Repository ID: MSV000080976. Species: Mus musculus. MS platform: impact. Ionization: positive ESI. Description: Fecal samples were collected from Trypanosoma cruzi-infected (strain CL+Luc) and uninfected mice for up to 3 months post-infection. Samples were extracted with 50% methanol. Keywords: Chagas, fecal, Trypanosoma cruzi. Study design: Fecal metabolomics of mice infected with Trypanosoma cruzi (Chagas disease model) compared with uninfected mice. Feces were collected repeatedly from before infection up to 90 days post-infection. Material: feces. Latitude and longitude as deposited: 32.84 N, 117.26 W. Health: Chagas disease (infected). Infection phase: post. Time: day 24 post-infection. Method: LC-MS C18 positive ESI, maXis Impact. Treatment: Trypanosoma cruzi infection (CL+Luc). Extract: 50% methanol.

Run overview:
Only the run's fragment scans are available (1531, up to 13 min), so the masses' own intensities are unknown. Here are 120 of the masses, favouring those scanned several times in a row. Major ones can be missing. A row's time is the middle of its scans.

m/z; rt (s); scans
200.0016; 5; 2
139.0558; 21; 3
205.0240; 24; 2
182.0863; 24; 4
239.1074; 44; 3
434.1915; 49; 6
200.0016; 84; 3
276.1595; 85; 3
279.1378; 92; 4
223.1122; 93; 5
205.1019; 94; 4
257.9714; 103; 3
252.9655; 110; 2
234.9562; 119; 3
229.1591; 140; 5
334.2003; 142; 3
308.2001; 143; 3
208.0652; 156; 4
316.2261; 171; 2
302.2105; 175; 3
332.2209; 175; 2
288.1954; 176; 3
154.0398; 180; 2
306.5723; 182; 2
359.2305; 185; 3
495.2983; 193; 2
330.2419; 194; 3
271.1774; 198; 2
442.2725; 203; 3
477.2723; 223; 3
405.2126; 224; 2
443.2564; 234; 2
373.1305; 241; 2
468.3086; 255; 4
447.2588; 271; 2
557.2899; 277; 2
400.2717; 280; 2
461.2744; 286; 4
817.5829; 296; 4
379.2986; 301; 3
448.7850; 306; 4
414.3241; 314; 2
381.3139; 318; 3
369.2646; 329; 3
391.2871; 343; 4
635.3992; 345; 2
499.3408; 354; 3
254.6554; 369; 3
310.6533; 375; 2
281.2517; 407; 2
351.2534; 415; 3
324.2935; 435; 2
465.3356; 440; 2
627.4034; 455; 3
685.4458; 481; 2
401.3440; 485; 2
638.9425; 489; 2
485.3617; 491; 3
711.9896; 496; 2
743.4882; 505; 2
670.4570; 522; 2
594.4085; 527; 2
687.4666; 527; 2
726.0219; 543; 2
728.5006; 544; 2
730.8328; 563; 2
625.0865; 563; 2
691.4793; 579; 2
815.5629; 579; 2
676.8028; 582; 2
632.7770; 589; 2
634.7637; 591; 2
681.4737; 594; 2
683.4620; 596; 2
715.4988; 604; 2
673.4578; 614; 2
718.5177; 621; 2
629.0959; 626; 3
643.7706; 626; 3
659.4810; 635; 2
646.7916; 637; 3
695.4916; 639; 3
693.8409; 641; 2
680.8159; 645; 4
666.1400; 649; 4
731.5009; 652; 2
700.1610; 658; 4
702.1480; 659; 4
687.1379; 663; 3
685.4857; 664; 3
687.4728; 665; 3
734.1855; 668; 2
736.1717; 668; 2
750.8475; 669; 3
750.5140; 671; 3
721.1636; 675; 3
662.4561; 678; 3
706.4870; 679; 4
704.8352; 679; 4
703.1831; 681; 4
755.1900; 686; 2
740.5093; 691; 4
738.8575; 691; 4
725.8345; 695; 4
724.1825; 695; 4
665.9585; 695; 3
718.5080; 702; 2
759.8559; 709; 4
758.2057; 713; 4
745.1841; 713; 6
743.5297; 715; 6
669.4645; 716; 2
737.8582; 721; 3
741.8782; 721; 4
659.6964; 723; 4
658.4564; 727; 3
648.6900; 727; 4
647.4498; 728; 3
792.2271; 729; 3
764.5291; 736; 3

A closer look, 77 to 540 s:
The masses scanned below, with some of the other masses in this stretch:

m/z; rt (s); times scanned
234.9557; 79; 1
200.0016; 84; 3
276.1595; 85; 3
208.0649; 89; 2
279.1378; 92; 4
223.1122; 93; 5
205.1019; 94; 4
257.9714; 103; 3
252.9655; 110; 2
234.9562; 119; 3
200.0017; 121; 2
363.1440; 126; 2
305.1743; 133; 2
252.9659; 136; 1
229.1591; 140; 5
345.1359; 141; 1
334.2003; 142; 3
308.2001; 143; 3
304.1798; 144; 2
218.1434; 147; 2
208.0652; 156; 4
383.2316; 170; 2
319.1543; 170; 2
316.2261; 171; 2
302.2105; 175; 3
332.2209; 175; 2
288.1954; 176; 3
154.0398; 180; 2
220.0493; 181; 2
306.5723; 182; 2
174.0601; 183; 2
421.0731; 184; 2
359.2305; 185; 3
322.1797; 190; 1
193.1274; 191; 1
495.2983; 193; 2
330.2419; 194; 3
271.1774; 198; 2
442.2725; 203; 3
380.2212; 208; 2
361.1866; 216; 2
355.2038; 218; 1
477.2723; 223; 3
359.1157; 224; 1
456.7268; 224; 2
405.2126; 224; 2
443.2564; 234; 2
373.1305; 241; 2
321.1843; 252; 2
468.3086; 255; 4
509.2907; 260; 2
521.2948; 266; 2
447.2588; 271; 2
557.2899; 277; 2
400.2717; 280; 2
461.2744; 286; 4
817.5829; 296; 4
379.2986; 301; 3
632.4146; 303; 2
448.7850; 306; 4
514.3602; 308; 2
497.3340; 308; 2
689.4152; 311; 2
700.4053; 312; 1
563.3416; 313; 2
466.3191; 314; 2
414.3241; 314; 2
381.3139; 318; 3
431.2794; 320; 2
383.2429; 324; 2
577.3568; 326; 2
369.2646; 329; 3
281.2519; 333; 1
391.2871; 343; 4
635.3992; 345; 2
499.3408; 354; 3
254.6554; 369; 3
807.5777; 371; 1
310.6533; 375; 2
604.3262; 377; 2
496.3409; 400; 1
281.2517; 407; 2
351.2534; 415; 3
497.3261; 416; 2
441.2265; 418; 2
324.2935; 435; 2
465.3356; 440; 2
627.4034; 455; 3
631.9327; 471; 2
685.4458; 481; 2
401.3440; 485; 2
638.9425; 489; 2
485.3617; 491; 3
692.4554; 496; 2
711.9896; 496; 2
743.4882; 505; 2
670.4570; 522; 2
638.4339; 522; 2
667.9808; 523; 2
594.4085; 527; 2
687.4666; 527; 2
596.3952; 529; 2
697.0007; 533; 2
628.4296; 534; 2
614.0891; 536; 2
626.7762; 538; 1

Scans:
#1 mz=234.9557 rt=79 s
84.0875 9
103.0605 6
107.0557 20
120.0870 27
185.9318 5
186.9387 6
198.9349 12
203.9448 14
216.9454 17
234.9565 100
Likely inorganic or metal-containing ion. This scan alone may not settle the call. Estimated probability 0.75.

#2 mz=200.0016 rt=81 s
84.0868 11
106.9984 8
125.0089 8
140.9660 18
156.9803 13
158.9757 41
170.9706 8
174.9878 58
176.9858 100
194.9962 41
Likely inorganic or metal-containing ion. Estimated probability 0.80.

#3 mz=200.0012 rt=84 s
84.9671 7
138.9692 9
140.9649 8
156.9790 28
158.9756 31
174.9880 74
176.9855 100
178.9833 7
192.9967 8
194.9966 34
Likely inorganic or metal-containing ion. Estimated probability 0.80.

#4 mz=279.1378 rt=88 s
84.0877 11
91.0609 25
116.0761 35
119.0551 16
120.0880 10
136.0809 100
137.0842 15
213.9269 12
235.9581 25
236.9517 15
Tentative composition C14H19N2O4+. This scan alone may not settle the call. Some main peaks are unassigned, so the spectrum may be mixed.

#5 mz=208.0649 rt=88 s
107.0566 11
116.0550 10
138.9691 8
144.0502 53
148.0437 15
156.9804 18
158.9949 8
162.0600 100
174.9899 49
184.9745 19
Ion C7H14NO4S+, likely [M+H]+ of C7H13NO4S; structure open. Some main peaks are unassigned, so the spectrum may be mixed.

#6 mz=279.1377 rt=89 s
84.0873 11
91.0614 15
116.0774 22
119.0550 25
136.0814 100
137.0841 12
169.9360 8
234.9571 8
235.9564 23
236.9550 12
Tentative composition C14H19N2O4+. This scan alone may not settle the call. Some main peaks are unassigned, so the spectrum may be mixed.

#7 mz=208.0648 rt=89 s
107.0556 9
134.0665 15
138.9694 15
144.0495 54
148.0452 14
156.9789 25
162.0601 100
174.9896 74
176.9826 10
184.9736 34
Reads as calcium adduct ion (CaC7H15NO2Na+). Estimated probability 0.70.

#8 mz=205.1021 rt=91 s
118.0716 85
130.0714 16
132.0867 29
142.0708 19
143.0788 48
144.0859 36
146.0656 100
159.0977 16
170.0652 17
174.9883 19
Mass differences fit H2O + NH3 to 170.0652, CH2O2 to 159.0977. No confident formula. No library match.

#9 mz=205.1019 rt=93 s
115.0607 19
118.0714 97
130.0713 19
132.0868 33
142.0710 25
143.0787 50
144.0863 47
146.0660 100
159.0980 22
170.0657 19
Mass differences fit H2O + NH3 to 170.0657. No confident formula. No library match.

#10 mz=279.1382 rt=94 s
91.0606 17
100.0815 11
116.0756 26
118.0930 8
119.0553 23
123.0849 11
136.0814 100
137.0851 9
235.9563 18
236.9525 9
Tentative composition C14H19N2O4+. This scan alone may not settle the call. Some main peaks are unassigned, so the spectrum may be mixed.

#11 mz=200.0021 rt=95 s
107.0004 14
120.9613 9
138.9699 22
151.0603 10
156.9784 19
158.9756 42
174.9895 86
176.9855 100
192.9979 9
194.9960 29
Likely inorganic or metal-containing ion. Estimated probability 0.80.

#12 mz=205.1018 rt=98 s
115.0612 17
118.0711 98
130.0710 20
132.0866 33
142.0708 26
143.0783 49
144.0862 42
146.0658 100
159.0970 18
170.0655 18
Mass differences fit H2O + NH3 to 170.0655, CH2O2 to 159.0970, C2H5NO2 to 130.0710. No confident formula. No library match.

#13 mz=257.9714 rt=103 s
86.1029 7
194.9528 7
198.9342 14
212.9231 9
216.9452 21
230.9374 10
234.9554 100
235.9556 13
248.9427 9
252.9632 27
Likely inorganic or metal-containing ion. Estimated probability 0.80.

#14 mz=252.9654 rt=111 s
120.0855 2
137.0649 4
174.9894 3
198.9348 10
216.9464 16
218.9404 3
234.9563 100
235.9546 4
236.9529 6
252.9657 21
Likely inorganic or metal-containing ion. Estimated probability 0.80.

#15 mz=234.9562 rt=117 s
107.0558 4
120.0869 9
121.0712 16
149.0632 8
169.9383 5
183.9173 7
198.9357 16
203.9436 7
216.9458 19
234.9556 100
Likely inorganic or metal-containing ion. Estimated probability 0.80.

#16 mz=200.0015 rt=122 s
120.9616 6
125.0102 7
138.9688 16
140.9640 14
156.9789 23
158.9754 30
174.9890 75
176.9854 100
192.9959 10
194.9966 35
Likely inorganic or metal-containing ion. Estimated probability 0.80.

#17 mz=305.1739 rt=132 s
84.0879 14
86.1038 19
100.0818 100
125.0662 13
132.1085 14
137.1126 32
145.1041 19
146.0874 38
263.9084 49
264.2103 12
Tentative composition C13H25N2O6+. This scan alone may not settle the call. Some main peaks are unassigned, so the spectrum may be mixed.

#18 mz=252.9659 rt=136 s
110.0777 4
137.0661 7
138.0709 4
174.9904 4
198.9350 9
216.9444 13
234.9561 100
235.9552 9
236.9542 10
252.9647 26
Likely inorganic or metal-containing ion. Estimated probability 0.80.

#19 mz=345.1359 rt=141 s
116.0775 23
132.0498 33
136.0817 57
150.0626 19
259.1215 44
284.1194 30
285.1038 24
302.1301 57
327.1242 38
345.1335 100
Likely metal adduct ion. Estimated probability 0.54.

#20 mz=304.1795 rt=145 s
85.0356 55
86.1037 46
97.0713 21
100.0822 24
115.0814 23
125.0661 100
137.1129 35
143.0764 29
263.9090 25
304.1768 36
The ion is C14H26NO6+. Some main peaks are unassigned, so the spectrum may be mixed.

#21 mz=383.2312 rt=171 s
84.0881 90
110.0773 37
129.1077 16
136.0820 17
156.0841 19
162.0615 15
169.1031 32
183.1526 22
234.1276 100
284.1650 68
Low-mass fragments fit 169.1031 C13H13+. No confident formula. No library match.

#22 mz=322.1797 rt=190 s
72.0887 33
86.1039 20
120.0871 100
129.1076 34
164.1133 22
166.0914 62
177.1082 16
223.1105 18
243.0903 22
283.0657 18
The ion is C16H24N3O4+. This scan alone may not settle the call. Some main peaks are unassigned, so the spectrum may be mixed.

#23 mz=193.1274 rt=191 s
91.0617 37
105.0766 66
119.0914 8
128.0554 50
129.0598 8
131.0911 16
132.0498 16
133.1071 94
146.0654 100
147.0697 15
Mass differences fit C2H4O2 to 133.1071. No confident formula. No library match.

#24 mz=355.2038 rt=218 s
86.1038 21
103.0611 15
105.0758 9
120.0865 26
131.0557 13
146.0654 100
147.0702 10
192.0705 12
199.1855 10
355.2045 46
Tentative composition C21H27N2O3+. This scan alone may not settle the call. Some main peaks are unassigned, so the spectrum may be mixed.

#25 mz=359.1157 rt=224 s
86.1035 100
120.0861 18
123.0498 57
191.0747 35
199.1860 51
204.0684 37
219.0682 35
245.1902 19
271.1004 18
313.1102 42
Mass differences fit CH2O2 to 313.1102. No confident formula. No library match.

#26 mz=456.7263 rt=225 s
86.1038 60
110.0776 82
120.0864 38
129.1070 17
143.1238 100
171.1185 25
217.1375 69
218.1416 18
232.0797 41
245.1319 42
Low-mass fragments fit 171.1185 C13H15+. No confident formula. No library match.

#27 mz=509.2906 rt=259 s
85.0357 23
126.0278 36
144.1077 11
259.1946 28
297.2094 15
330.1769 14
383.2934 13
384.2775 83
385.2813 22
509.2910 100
Ion C23H45N2O8S+, likely [M+H]+ of C23H44N2O8S; structure open. Estimated probability 0.95.
Fragment ions: 297.2094: C17H29O4+ | 330.1769: C16H28NO4S+ loss of C7H17NO4 | 383.2934: C21H39N2O4+ loss of C2H6O4S | 384.2775: C21H38NO5+ loss of C2H7NO3S | 509.2910: C23H45N2O8S+ precursor
Candidates for C23H44N2O8S [M+H]+, with the chance of each: C[N+](C)(C)CC(CC(=O)[O-])OC(=O)CCCCCCCCCCCCC(=O)NCCS(=O)(=O)O (in silico) (0.22) | none of these (0.78)

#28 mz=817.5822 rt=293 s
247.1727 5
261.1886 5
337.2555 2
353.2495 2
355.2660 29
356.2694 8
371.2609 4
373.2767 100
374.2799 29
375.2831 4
Tentative composition C48H81O10+. Estimated probability 0.72.
Fragment ions: 247.1727: C16H23O2+ | 261.1886: C17H25O2+ | 355.2660: C24H35O2+ | 373.2767: C24H37O3+

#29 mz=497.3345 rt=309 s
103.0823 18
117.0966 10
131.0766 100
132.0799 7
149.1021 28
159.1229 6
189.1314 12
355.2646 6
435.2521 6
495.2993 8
Tentative composition C24H49O10+. Another ion of the same compound would help confirm this. Some main peaks are unassigned, so the spectrum may be mixed.

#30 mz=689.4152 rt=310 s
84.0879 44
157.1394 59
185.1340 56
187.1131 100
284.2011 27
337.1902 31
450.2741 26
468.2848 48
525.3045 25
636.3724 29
No confident formula. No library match.

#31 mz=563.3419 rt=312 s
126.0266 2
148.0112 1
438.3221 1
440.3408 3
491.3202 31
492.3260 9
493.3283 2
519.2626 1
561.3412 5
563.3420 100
Tentative composition C27H51N2O8S+. This scan alone may not settle the call. Estimated probability 0.59.
Fragment ions: 438.3221: C25H44NO5+ loss of C2H7NO3S | 440.3408: C25H46NO5+ loss of C2H5NO3S | 491.3202: C24H47N2O6S+ loss of C3H4O2 | 563.3420: C27H51N2O8S+ precursor
Candidates for C27H50N2O8S [M+H]+, with the chance of each: C[N+](C)(C)CC(CC(=O)[O-])OC(=O)CCCCCCCC=CCCCCCCCC(=O)NCCS(=O)(=O)O (in silico) (0.12) | none of these (0.88)

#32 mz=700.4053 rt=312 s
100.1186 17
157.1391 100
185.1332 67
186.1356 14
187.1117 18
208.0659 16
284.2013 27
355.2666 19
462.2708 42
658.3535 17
Formula C44H50FN5O2 ([M+H]+), rings plus double bonds: 22. No structure assigned.
Fragment ions: 157.1391: C10H18F+ | 355.2666: C24H35O2+ | 658.3535: C41H45FN5O2+ loss of C3H6

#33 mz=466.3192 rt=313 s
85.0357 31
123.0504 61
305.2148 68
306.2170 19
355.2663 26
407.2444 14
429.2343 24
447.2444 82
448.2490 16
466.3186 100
The ion is C26H44NO6+.

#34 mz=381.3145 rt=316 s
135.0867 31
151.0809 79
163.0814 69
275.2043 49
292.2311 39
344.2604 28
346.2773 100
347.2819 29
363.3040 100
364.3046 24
Tentative composition C22H41N2O3+. Some main peaks are unassigned, so the spectrum may be mixed.

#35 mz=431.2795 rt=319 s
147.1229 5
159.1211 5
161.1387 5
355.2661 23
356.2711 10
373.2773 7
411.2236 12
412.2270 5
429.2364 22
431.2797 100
The ion is C24H40NaO5+.

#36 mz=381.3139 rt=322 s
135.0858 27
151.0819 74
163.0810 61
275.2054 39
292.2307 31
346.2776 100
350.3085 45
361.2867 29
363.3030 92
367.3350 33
Tentative composition C22H41N2O3+. Some main peaks are unassigned, so the spectrum may be mixed.

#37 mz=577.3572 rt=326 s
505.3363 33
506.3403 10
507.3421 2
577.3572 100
Ion C27H54NaO11+, likely [M+Na]+ of C27H54O11; structure open. Estimated probability 0.90. Class: Organooxygen compounds. Another ion of the same compound would help confirm this.

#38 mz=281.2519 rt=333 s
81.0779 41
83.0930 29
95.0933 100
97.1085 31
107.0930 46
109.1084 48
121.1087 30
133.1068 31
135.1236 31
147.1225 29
No confident formula. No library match.

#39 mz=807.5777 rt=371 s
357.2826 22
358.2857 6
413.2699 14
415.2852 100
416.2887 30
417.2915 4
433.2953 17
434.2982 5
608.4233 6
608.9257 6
The ion is C48H80NaO8+. Estimated probability 1.00.
Fragment ions: 357.2826: C24H37O2+

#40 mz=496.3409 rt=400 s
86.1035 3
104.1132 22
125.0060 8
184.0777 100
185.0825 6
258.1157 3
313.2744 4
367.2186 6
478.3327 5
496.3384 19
The ion is C24H51NO7P+. Estimated probability 0.99. Class: Glycerophospholipids.
Fragment ions: 184.0777: C12H10NO+ | 313.2744: C19H37O3+ loss of C5H14NO4P | 478.3327: C24H49NO6P+ loss of H2O | 496.3384: C24H51NO7P+ precursor

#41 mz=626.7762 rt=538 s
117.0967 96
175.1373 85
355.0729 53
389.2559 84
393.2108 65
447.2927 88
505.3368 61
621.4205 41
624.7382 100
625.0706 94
Likely siloxane background ion. Estimated probability 0.95.

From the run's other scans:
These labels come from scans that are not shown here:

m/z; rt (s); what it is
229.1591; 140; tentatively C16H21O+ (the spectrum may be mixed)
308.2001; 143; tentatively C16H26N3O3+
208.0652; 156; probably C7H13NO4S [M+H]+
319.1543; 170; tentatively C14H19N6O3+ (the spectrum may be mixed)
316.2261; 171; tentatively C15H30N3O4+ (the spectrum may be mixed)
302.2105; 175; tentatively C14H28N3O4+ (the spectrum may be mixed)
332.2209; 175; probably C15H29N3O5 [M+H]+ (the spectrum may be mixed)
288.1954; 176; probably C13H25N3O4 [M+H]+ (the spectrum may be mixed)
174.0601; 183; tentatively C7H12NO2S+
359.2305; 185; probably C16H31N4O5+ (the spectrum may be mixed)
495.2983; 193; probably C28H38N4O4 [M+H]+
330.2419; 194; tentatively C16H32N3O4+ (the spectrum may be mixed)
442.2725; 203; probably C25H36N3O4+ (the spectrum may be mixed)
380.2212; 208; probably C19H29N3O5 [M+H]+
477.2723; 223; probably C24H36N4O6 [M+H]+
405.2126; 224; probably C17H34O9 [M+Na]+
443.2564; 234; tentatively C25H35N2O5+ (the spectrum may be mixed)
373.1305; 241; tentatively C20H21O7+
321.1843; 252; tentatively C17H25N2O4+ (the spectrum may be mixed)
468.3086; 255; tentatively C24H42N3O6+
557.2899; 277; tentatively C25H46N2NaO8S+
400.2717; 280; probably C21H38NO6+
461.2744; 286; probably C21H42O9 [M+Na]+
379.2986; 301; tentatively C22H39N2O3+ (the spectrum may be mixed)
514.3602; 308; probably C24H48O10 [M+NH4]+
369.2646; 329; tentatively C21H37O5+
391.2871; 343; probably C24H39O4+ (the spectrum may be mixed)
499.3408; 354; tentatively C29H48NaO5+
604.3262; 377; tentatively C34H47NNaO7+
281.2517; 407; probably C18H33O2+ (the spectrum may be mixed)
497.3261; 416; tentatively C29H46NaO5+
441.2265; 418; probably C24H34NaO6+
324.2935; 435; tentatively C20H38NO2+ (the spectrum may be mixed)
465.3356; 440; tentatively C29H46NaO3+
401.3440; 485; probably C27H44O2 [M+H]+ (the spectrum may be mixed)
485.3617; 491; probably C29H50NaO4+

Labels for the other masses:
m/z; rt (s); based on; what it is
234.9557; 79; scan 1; probably an inorganic or metal-containing ion
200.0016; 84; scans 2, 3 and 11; probably an inorganic or metal-containing ion
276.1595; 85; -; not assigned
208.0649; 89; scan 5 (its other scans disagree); probably C7H13NO4S [M+H]+ (the spectrum may be mixed)
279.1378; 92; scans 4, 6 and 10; tentatively C14H19N2O4+ (the spectrum may be mixed)
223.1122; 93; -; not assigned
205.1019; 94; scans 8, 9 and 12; not assigned
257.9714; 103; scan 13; probably an inorganic or metal-containing ion
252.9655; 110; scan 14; probably an inorganic or metal-containing ion
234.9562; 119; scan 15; probably an inorganic or metal-containing ion
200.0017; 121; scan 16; probably an inorganic or metal-containing ion
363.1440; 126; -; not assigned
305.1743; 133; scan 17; tentatively C13H25N2O6+ (the spectrum may be mixed)
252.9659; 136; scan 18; probably an inorganic or metal-containing ion
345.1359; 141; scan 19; probably a metal adduct ion
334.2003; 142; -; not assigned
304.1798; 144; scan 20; probably C14H26NO6+ (the spectrum may be mixed)
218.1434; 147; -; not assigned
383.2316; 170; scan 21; not assigned
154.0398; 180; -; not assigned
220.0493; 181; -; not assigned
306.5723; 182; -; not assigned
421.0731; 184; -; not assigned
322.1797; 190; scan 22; probably C16H24N3O4+ (the spectrum may be mixed)
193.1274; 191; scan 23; not assigned
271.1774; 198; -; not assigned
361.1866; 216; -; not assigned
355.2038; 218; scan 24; tentatively C21H27N2O3+ (the spectrum may be mixed)
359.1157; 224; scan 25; not assigned
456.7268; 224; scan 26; not assigned
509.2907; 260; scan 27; probably C23H44N2O8S [M+H]+
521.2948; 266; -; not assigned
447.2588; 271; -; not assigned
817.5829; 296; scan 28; tentatively C48H81O10+
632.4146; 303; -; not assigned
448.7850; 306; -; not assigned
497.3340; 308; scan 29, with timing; probably [M+H]+ of the molecule that gives 514.3602 (C24H48O10)
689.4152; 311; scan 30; not assigned
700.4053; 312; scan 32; probably C44H50FN5O2 [M+H]+
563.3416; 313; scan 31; tentatively C27H51N2O8S+
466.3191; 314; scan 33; probably C26H44NO6+
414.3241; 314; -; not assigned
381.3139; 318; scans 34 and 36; tentatively C22H41N2O3+ (the spectrum may be mixed)
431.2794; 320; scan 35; probably C24H40NaO5+
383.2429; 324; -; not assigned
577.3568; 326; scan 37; probably C27H54O11 [M+Na]+
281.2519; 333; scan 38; not assigned
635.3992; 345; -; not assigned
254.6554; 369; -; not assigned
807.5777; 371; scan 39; C48H80NaO8+
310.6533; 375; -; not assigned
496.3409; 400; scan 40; C24H51NO7P+
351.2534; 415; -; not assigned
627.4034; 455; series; likely an ethoxylated polymer, in a series 44.026 Da apart in neutral mass
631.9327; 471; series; likely an ethoxylated polymer, in a series 44.026 Da apart in neutral mass
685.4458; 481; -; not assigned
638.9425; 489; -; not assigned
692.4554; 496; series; likely an ethoxylated polymer, in a series 44.026 Da apart in neutral mass
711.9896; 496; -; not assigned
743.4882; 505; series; likely an ethoxylated polymer, in a series 44.026 Da apart in neutral mass
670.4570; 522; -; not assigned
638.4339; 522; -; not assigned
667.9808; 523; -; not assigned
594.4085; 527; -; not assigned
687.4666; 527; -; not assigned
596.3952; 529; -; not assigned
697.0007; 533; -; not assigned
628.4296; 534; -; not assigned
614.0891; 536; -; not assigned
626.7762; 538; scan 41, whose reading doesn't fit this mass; not assigned

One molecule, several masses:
- At 308 s, 2 masses probably come from one molecule, C24H48O10: 514.3602 [M+NH4]+ and 497.3340 [M+H]+.